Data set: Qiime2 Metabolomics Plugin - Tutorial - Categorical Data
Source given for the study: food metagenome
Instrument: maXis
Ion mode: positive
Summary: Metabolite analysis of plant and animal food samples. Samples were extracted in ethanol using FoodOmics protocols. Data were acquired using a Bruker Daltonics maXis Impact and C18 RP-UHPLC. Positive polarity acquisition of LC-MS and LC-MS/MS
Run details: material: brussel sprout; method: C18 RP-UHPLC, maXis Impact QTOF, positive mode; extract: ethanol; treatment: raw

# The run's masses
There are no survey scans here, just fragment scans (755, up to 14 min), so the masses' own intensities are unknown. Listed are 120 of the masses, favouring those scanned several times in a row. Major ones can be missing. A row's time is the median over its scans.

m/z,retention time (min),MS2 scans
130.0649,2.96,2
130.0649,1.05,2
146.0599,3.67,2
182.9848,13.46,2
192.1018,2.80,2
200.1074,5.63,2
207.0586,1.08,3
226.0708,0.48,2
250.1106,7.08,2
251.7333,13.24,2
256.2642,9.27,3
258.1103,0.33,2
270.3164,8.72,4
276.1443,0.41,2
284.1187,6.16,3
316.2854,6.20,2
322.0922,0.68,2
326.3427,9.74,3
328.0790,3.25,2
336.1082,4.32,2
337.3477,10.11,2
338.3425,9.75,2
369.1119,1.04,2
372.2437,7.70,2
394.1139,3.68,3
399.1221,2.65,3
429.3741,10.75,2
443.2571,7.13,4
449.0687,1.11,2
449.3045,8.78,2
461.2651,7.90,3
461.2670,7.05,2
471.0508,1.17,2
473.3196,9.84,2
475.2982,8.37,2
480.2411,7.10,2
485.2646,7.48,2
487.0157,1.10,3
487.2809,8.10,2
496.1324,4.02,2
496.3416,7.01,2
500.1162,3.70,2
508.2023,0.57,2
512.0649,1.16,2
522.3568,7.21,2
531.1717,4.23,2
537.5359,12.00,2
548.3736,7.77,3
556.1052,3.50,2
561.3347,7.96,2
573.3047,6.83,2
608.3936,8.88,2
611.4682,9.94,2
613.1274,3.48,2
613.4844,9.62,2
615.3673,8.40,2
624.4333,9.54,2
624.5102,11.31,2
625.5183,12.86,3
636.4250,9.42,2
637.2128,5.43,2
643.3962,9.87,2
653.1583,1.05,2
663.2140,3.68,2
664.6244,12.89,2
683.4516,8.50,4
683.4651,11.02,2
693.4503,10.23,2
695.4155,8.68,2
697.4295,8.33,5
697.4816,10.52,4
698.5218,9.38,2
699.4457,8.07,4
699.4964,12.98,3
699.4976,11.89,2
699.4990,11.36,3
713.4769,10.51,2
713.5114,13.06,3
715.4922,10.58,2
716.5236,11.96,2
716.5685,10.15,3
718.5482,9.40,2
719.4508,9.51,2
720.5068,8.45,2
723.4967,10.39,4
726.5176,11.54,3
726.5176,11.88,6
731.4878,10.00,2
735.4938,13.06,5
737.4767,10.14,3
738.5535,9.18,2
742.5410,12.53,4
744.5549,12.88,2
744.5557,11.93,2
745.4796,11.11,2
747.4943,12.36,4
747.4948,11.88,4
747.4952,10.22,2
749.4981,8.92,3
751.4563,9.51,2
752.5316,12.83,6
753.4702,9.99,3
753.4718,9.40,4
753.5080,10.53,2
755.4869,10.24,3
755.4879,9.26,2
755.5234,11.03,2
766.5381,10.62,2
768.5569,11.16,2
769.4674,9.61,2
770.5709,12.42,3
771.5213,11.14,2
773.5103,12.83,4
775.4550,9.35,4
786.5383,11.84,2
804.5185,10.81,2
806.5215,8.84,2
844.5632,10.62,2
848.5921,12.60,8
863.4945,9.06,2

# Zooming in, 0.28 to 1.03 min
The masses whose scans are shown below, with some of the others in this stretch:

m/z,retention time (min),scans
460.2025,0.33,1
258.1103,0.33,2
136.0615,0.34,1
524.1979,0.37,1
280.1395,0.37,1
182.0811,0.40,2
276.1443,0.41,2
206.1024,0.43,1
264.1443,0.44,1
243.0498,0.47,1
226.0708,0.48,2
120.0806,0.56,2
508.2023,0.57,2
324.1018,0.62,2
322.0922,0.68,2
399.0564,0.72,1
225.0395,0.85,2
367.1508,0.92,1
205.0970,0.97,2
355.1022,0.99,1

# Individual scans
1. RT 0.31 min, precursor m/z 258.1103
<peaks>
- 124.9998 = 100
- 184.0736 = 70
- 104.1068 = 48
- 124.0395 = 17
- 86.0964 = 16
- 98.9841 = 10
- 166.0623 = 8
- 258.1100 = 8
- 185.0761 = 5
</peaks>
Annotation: C8H20NO6P, seen as [M+H]+. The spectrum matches Glycero-3-phosphocholine, C[N+](C)(C)CCOP(=O)([O-])OCC(O)CO (MSI level 2). Isomers are not excluded.
Peaks:
- m/z 258.1100 C8H21NO6P+ (precursor)
- m/z 184.0736 C5H15NO4P+ phosphocholine head group
- m/z 166.0623 C5H13NO3P+ (piece *P(=O)([O-])OCC[N+](C)(C)C)
- m/z 124.9998 C2H6O4P+
- m/z 104.1068 C5H14NO+ choline
- m/z 98.9841 H4O4P+
- m/z 86.0964 C5H12N+

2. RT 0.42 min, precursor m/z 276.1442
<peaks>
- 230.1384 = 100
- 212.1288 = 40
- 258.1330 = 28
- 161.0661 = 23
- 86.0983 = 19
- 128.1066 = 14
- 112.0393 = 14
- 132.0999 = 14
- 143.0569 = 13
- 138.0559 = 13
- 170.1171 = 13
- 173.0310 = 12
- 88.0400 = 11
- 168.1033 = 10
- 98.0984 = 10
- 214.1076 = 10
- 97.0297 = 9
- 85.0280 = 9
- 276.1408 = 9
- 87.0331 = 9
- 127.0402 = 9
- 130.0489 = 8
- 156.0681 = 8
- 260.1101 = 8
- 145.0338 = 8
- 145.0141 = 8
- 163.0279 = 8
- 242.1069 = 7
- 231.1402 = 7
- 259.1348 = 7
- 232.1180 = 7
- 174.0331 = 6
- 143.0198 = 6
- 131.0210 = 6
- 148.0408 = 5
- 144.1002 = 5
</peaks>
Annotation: Composition C12H22NO6+; not identified further. Confidence 1.00.
Peaks:
- m/z 276.1408 C12H22NO6+ (precursor)
- m/z 258.1330 C12H20NO5+ (H2O lost)
- m/z 232.1180 C10H18NO5+ (C2H4O lost)
- m/z 230.1384 C11H20NO4+ (CH2O2 lost)
- m/z 214.1076 C10H16NO4+ (C2H6O2 lost)
- m/z 212.1288 C11H18NO3+ (CH2O2 + H2O lost)
- m/z 173.0310 C6H7NO5+•
- m/z 170.1171 C9H16NO2+
- m/z 145.0141 C5H5O5+
- m/z 138.0559 C7H8NO2+
- m/z 130.0489 C5H8NO3+
- m/z 128.1066 C7H14NO+
- m/z 112.0393 C5H6NO2+
- m/z 88.0400 C3H6NO2+
- m/z 85.0280 C4H5O2+

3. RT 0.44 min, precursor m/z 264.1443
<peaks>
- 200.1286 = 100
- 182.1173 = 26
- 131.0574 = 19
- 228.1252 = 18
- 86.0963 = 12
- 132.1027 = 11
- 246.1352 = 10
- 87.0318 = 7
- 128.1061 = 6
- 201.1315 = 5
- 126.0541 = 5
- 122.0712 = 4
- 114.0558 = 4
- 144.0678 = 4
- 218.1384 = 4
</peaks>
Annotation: C11H22NO6+; most likely C11H21NO6 as [M+H]+. No structure assigned. Confidence 0.98. Likely class: Carboxylic acids and derivatives.
Peaks:
- m/z 246.1352 C11H20NO5+ (H2O lost)
- m/z 218.1384 C10H20NO4+ (CH2O2 lost)
- m/z 200.1286 C10H18NO3+ (CH2O2 + H2O lost)
- m/z 182.1173 C10H16NO2+
- m/z 132.1027 C6H14NO2+
- m/z 128.1061 C7H14NO+
- m/z 126.0541 C6H8NO2+
- m/z 114.0558 C5H8NO2+
- m/z 86.0963 C5H12N+
Possible structures for C11H21NO6 [M+H]+ (probability):
- CC(C)CC(NCC(=O)C(O)C(O)CO)C(=O)O, p=0.19
- CC(C)CC(NCC1(O)OCC(O)C1O)C(=O)O (in silico), p=0.16
- other, p=0.65

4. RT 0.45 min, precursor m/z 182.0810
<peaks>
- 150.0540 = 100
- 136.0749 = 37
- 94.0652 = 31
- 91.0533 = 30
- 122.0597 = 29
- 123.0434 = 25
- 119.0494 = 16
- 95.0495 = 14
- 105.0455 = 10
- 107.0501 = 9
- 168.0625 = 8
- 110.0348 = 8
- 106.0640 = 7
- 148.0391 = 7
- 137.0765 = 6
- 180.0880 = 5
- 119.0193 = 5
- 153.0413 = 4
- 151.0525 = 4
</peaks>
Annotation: C9H12NO3+; most likely C9H11NO3 as [M+H]+. No structure assigned. Confidence 0.94.
Peaks:
- m/z 150.0540 C8H8NO2+ (CH4O lost)
- m/z 148.0391 C8H6NO2+
- m/z 136.0749 C8H10NO+ (CH2O2 lost)
- m/z 123.0434 C7H7O2+ (C2H5NO lost)
- m/z 122.0597 C7H8NO+ (C2H4O2 lost)
- m/z 119.0494 C8H7O+ (CH5NO2 lost)
- m/z 107.0501 C7H7O+ (C2H5NO2 lost)
- m/z 106.0640 C7H8N+ (C2H4O3 lost)
- m/z 95.0495 C6H7O+ (C3H5NO2 lost)
- m/z 94.0652 C6H8N+ (C3H4O3 lost)
- m/z 91.0533 C7H7+ (C2H5NO3 lost)

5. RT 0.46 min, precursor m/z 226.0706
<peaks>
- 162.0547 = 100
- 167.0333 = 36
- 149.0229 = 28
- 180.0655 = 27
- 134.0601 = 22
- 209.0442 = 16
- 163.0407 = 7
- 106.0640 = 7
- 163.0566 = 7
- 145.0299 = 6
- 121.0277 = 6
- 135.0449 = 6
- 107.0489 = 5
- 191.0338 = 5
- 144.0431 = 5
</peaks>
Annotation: C10H12NO5+; most likely C10H11NO5 as [M+H]+. No structure assigned. Confidence 0.97.
Peaks:
- m/z 209.0442 C10H9O5+ (NH3 lost)
- m/z 191.0338 C10H7O4+ (H2O + NH3 lost)
- m/z 180.0655 C9H10NO3+ (CH2O2 lost)
- m/z 167.0333 C8H7O4+ (C2H5NO lost)
- m/z 162.0547 C9H8NO2+ (CH2O2 + H2O lost)
- m/z 149.0229 C8H5O3+ (C2H7NO2 lost)
- m/z 144.0431 C9H6NO+
- m/z 135.0449 C8H7O2+ (C2H5NO3 lost)
- m/z 134.0601 C8H8NO+ (C2H4O4 lost)
- m/z 121.0277 C7H5O2+
- m/z 107.0489 C7H7O+
- m/z 106.0640 C7H8N+
Possible structures for C10H11NO5 [M+H]+ (probability):
- 3-carboxytyrosine, NC(Cc1ccc(O)c(C(=O)O)c1)C(=O)O, p=0.50
- other, p=0.50

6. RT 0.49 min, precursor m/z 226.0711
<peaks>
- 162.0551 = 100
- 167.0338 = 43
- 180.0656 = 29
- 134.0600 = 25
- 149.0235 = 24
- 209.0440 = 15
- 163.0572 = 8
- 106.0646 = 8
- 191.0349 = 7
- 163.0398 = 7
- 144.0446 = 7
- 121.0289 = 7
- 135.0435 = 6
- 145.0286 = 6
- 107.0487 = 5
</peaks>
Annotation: C10H12NO5+; most likely C10H11NO5 as [M+H]+. No structure assigned. Confidence 0.98.
Peaks:
- m/z 209.0440 C10H9O5+ (NH3 lost)
- m/z 191.0349 C10H7O4+ (H2O + NH3 lost)
- m/z 180.0656 C9H10NO3+ (CH2O2 lost)
- m/z 167.0338 C8H7O4+ (C2H5NO lost)
- m/z 163.0398 C9H7O3+ (CH5NO2 lost)
- m/z 162.0551 C9H8NO2+ (CH2O2 + H2O lost)
- m/z 149.0235 C8H5O3+ (C2H7NO2 lost)
- m/z 145.0286 C9H5O2+
- m/z 144.0446 C9H6NO+
- m/z 135.0435 C8H7O2+ (C2H5NO3 lost)
- m/z 134.0600 C8H8NO+ (C2H4O4 lost)
- m/z 121.0289 C7H5O2+
- m/z 107.0487 C7H7O+
- m/z 106.0646 C7H8N+
Possible structures for C10H11NO5 [M+H]+ (probability):
- 3-carboxytyrosine, NC(Cc1ccc(O)c(C(=O)O)c1)C(=O)O, p=0.50
- other, p=0.50

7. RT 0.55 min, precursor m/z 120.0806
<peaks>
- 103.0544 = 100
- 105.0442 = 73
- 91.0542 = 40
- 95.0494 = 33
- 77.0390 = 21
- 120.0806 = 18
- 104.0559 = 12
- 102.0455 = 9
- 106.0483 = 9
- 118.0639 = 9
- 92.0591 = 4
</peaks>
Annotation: Composition C8H10N+; not identified further. Confidence 1.00.
Peaks:
- m/z 120.0806 C8H10N+ (precursor)
- m/z 103.0544 C8H7+ (NH3 lost)
- m/z 91.0542 C7H7+ (CH3N lost)
- m/z 77.0390 C6H5+ (C2H5N lost)

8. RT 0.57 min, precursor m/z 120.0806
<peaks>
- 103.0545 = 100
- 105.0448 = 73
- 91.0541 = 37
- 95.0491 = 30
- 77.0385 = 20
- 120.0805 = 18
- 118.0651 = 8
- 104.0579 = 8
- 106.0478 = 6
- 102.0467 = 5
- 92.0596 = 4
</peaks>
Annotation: Composition C8H10N+; not identified further. Confidence 1.00.
Peaks:
- m/z 120.0805 C8H10N+ (precursor)
- m/z 103.0545 C8H7+ (NH3 lost)
- m/z 91.0541 C7H7+ (CH3N lost)
- m/z 77.0385 C6H5+ (C2H5N lost)

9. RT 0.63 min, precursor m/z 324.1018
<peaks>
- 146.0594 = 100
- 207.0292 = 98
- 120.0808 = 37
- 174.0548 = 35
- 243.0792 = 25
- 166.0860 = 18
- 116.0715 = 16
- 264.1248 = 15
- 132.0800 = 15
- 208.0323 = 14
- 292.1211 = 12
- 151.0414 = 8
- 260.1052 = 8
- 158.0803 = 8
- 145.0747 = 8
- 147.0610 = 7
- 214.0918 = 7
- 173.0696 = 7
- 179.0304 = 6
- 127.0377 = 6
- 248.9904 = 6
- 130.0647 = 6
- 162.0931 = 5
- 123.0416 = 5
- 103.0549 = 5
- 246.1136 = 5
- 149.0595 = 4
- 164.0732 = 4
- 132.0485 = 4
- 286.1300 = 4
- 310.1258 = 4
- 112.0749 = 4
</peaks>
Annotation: Fragments with one fitting formula: 130.0647 C9H8N+, 120.0808 C8H10N+, 116.0715 C5H10NO2+. Formula: undetermined. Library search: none.

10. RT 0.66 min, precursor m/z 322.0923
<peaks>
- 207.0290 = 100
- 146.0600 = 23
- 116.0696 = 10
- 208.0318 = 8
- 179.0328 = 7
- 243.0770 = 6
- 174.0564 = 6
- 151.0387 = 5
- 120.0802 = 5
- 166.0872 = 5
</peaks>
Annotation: C15H16NO7+; most likely C15H15NO7 as [M+H]+. No structure assigned. Confidence 0.94.
Peaks:
- m/z 207.0290 C10H7O5+
- m/z 179.0328 C9H7O4+
- m/z 166.0872 C9H12NO2+
- m/z 151.0387 C8H7O3+
- m/z 146.0600 C9H8NO+
- m/z 120.0802 C8H10N+
- m/z 116.0696 C5H10NO2+

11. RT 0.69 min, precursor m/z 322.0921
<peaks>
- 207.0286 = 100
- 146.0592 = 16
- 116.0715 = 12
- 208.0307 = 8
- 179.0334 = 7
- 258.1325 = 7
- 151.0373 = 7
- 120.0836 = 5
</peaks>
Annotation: C15H16NO7+; most likely C15H15NO7 as [M+H]+. No structure assigned. Confidence 0.95.
Peaks:
- m/z 207.0286 C10H7O5+
- m/z 179.0334 C9H7O4+
- m/z 146.0592 C9H8NO+
- m/z 116.0715 C5H10NO2+

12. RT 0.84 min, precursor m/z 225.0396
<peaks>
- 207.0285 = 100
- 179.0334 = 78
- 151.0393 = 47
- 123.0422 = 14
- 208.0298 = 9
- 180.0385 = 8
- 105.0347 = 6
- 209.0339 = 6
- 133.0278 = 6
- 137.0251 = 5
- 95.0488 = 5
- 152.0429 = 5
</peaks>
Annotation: C10H9O6+; most likely C10H8O6 as [M+H]+. No structure assigned. Confidence 0.98.
Peaks:
- m/z 207.0285 C10H7O5+ (H2O lost)
- m/z 179.0334 C9H7O4+ (CH2O2 lost)
- m/z 151.0393 C8H7O3+ (C2H2O3 lost)
- m/z 133.0278 C8H5O2+ (C2H4O4 lost)
- m/z 105.0347 C7H5O+
- m/z 95.0488 C6H7O+

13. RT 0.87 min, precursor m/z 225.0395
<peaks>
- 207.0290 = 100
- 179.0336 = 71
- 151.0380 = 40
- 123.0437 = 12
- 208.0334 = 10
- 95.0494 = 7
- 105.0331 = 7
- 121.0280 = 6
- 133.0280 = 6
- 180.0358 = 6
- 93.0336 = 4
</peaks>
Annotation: C10H9O6+; most likely C10H8O6 as [M+H]+. No structure assigned. Confidence 0.97.
Peaks:
- m/z 207.0290 C10H7O5+ (H2O lost)
- m/z 179.0336 C9H7O4+ (CH2O2 lost)
- m/z 151.0380 C8H7O3+ (C2H2O3 lost)
- m/z 133.0280 C8H5O2+ (C2H4O4 lost)
- m/z 123.0437 C7H7O2+
- m/z 121.0280 C7H5O2+
- m/z 105.0331 C7H5O+
- m/z 95.0494 C6H7O+
- m/z 93.0336 C6H5O+

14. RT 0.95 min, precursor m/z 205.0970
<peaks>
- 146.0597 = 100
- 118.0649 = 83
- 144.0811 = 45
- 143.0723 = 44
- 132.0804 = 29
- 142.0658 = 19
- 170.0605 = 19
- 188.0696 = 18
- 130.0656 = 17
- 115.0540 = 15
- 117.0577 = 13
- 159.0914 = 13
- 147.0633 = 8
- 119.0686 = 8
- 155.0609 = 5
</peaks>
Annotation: [M+H]+, C11H12N2O2, NC(Cc1c[nH]c2ccccc12)C(=O)O, Tryptophan [level 2].
Peaks:
- m/z 188.0696 C11H10NO2+ (NH3 lost)
- m/z 170.0605 C11H8NO+ (H2O + NH3 lost)
- m/z 159.0914 C10H11N2+ tryptophan immonium
- m/z 146.0597 C9H8NO+ (C2H5NO lost)
- m/z 144.0811 C10H10N+ (CH3NO2 lost)
- m/z 143.0723 C10H9N+•
- m/z 142.0658 C10H8N+ (CH5NO2 lost)
- m/z 132.0804 C9H10N+ (piece *Cc1c[nH]c2ccccc12)
- m/z 130.0656 C9H8N+ indolylmethyl (quinolinium)
- m/z 118.0649 C8H8N+ (piece *c1c[nH]c2ccccc12)
- m/z 117.0577 C8H7N+•
- m/z 115.0540 C9H7+ (C2H6N2O2 lost)

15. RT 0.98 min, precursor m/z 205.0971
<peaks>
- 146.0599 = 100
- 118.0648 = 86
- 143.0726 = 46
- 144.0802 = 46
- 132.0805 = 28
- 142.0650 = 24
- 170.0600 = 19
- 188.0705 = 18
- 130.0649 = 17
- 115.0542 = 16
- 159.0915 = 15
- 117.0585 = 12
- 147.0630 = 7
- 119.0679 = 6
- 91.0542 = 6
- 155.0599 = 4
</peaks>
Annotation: Level 2: Tryptophan | C11H12N2O2 | [M+H]+ | NC(Cc1c[nH]c2ccccc12)C(=O)O.
Peaks:
- m/z 188.0705 C11H10NO2+ (NH3 lost)
- m/z 170.0600 C11H8NO+ (H2O + NH3 lost)
- m/z 159.0915 C10H11N2+ tryptophan immonium
- m/z 146.0599 C9H8NO+ (C2H5NO lost)
- m/z 144.0802 C10H10N+ (CH3NO2 lost)
- m/z 143.0726 C10H9N+•
- m/z 142.0650 C10H8N+ (CH5NO2 lost)
- m/z 132.0805 C9H10N+ (piece *Cc1c[nH]c2ccccc12)
- m/z 130.0649 C9H8N+ indolylmethyl (quinolinium)
- m/z 118.0648 C8H8N+ (piece *c1c[nH]c2ccccc12)
- m/z 117.0585 C8H7N+•
- m/z 115.0542 C9H7+ (C2H6N2O2 lost)
- m/z 91.0542 C7H7+

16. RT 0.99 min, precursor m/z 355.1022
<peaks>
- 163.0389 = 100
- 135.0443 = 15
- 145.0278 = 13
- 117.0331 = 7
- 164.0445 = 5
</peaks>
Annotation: [M+H]+ of Chlorogenic Acid (C16H18O9); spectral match. O=C(C=Cc1ccc(O)c(O)c1)OC1CC(O)(C(=O)O)CC(O)C1O The isomer Cryptochlorogenic acid (O=C(C=Cc1ccc(O)c(O)c1)OC1C(O)CC(O)(C(=O)O)CC1O) fits about as well.
Peaks:
- m/z 163.0389 C9H7O3+
- m/z 145.0278 C9H5O2+
- m/z 135.0443 C8H7O2+
- m/z 117.0331 C8H5O+

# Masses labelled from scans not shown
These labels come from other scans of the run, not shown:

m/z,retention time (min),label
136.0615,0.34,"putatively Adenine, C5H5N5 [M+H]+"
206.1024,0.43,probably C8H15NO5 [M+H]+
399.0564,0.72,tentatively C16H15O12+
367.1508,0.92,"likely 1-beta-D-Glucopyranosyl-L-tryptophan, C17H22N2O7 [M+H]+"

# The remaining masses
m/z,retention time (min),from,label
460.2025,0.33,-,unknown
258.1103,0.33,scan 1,"putatively Glycero-3-phosphocholine, C8H20NO6P [M+H]+"
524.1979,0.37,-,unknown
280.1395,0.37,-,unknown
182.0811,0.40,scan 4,probably C9H11NO3 [M+H]+
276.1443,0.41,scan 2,C12H22NO6+
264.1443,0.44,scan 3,probably C11H21NO6 [M+H]+
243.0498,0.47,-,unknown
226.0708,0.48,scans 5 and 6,probably C10H11NO5 [M+H]+
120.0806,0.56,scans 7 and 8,C8H10N+
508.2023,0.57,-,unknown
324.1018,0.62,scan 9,unknown
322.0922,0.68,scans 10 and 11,probably C15H15NO7 [M+H]+
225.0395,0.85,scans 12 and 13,probably C10H8O6 [M+H]+
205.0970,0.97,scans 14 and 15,"putatively Tryptophan, C11H12N2O2 [M+H]+"
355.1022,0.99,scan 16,"putatively Chlorogenic Acid or an isomer, C16H18O9 [M+H]+"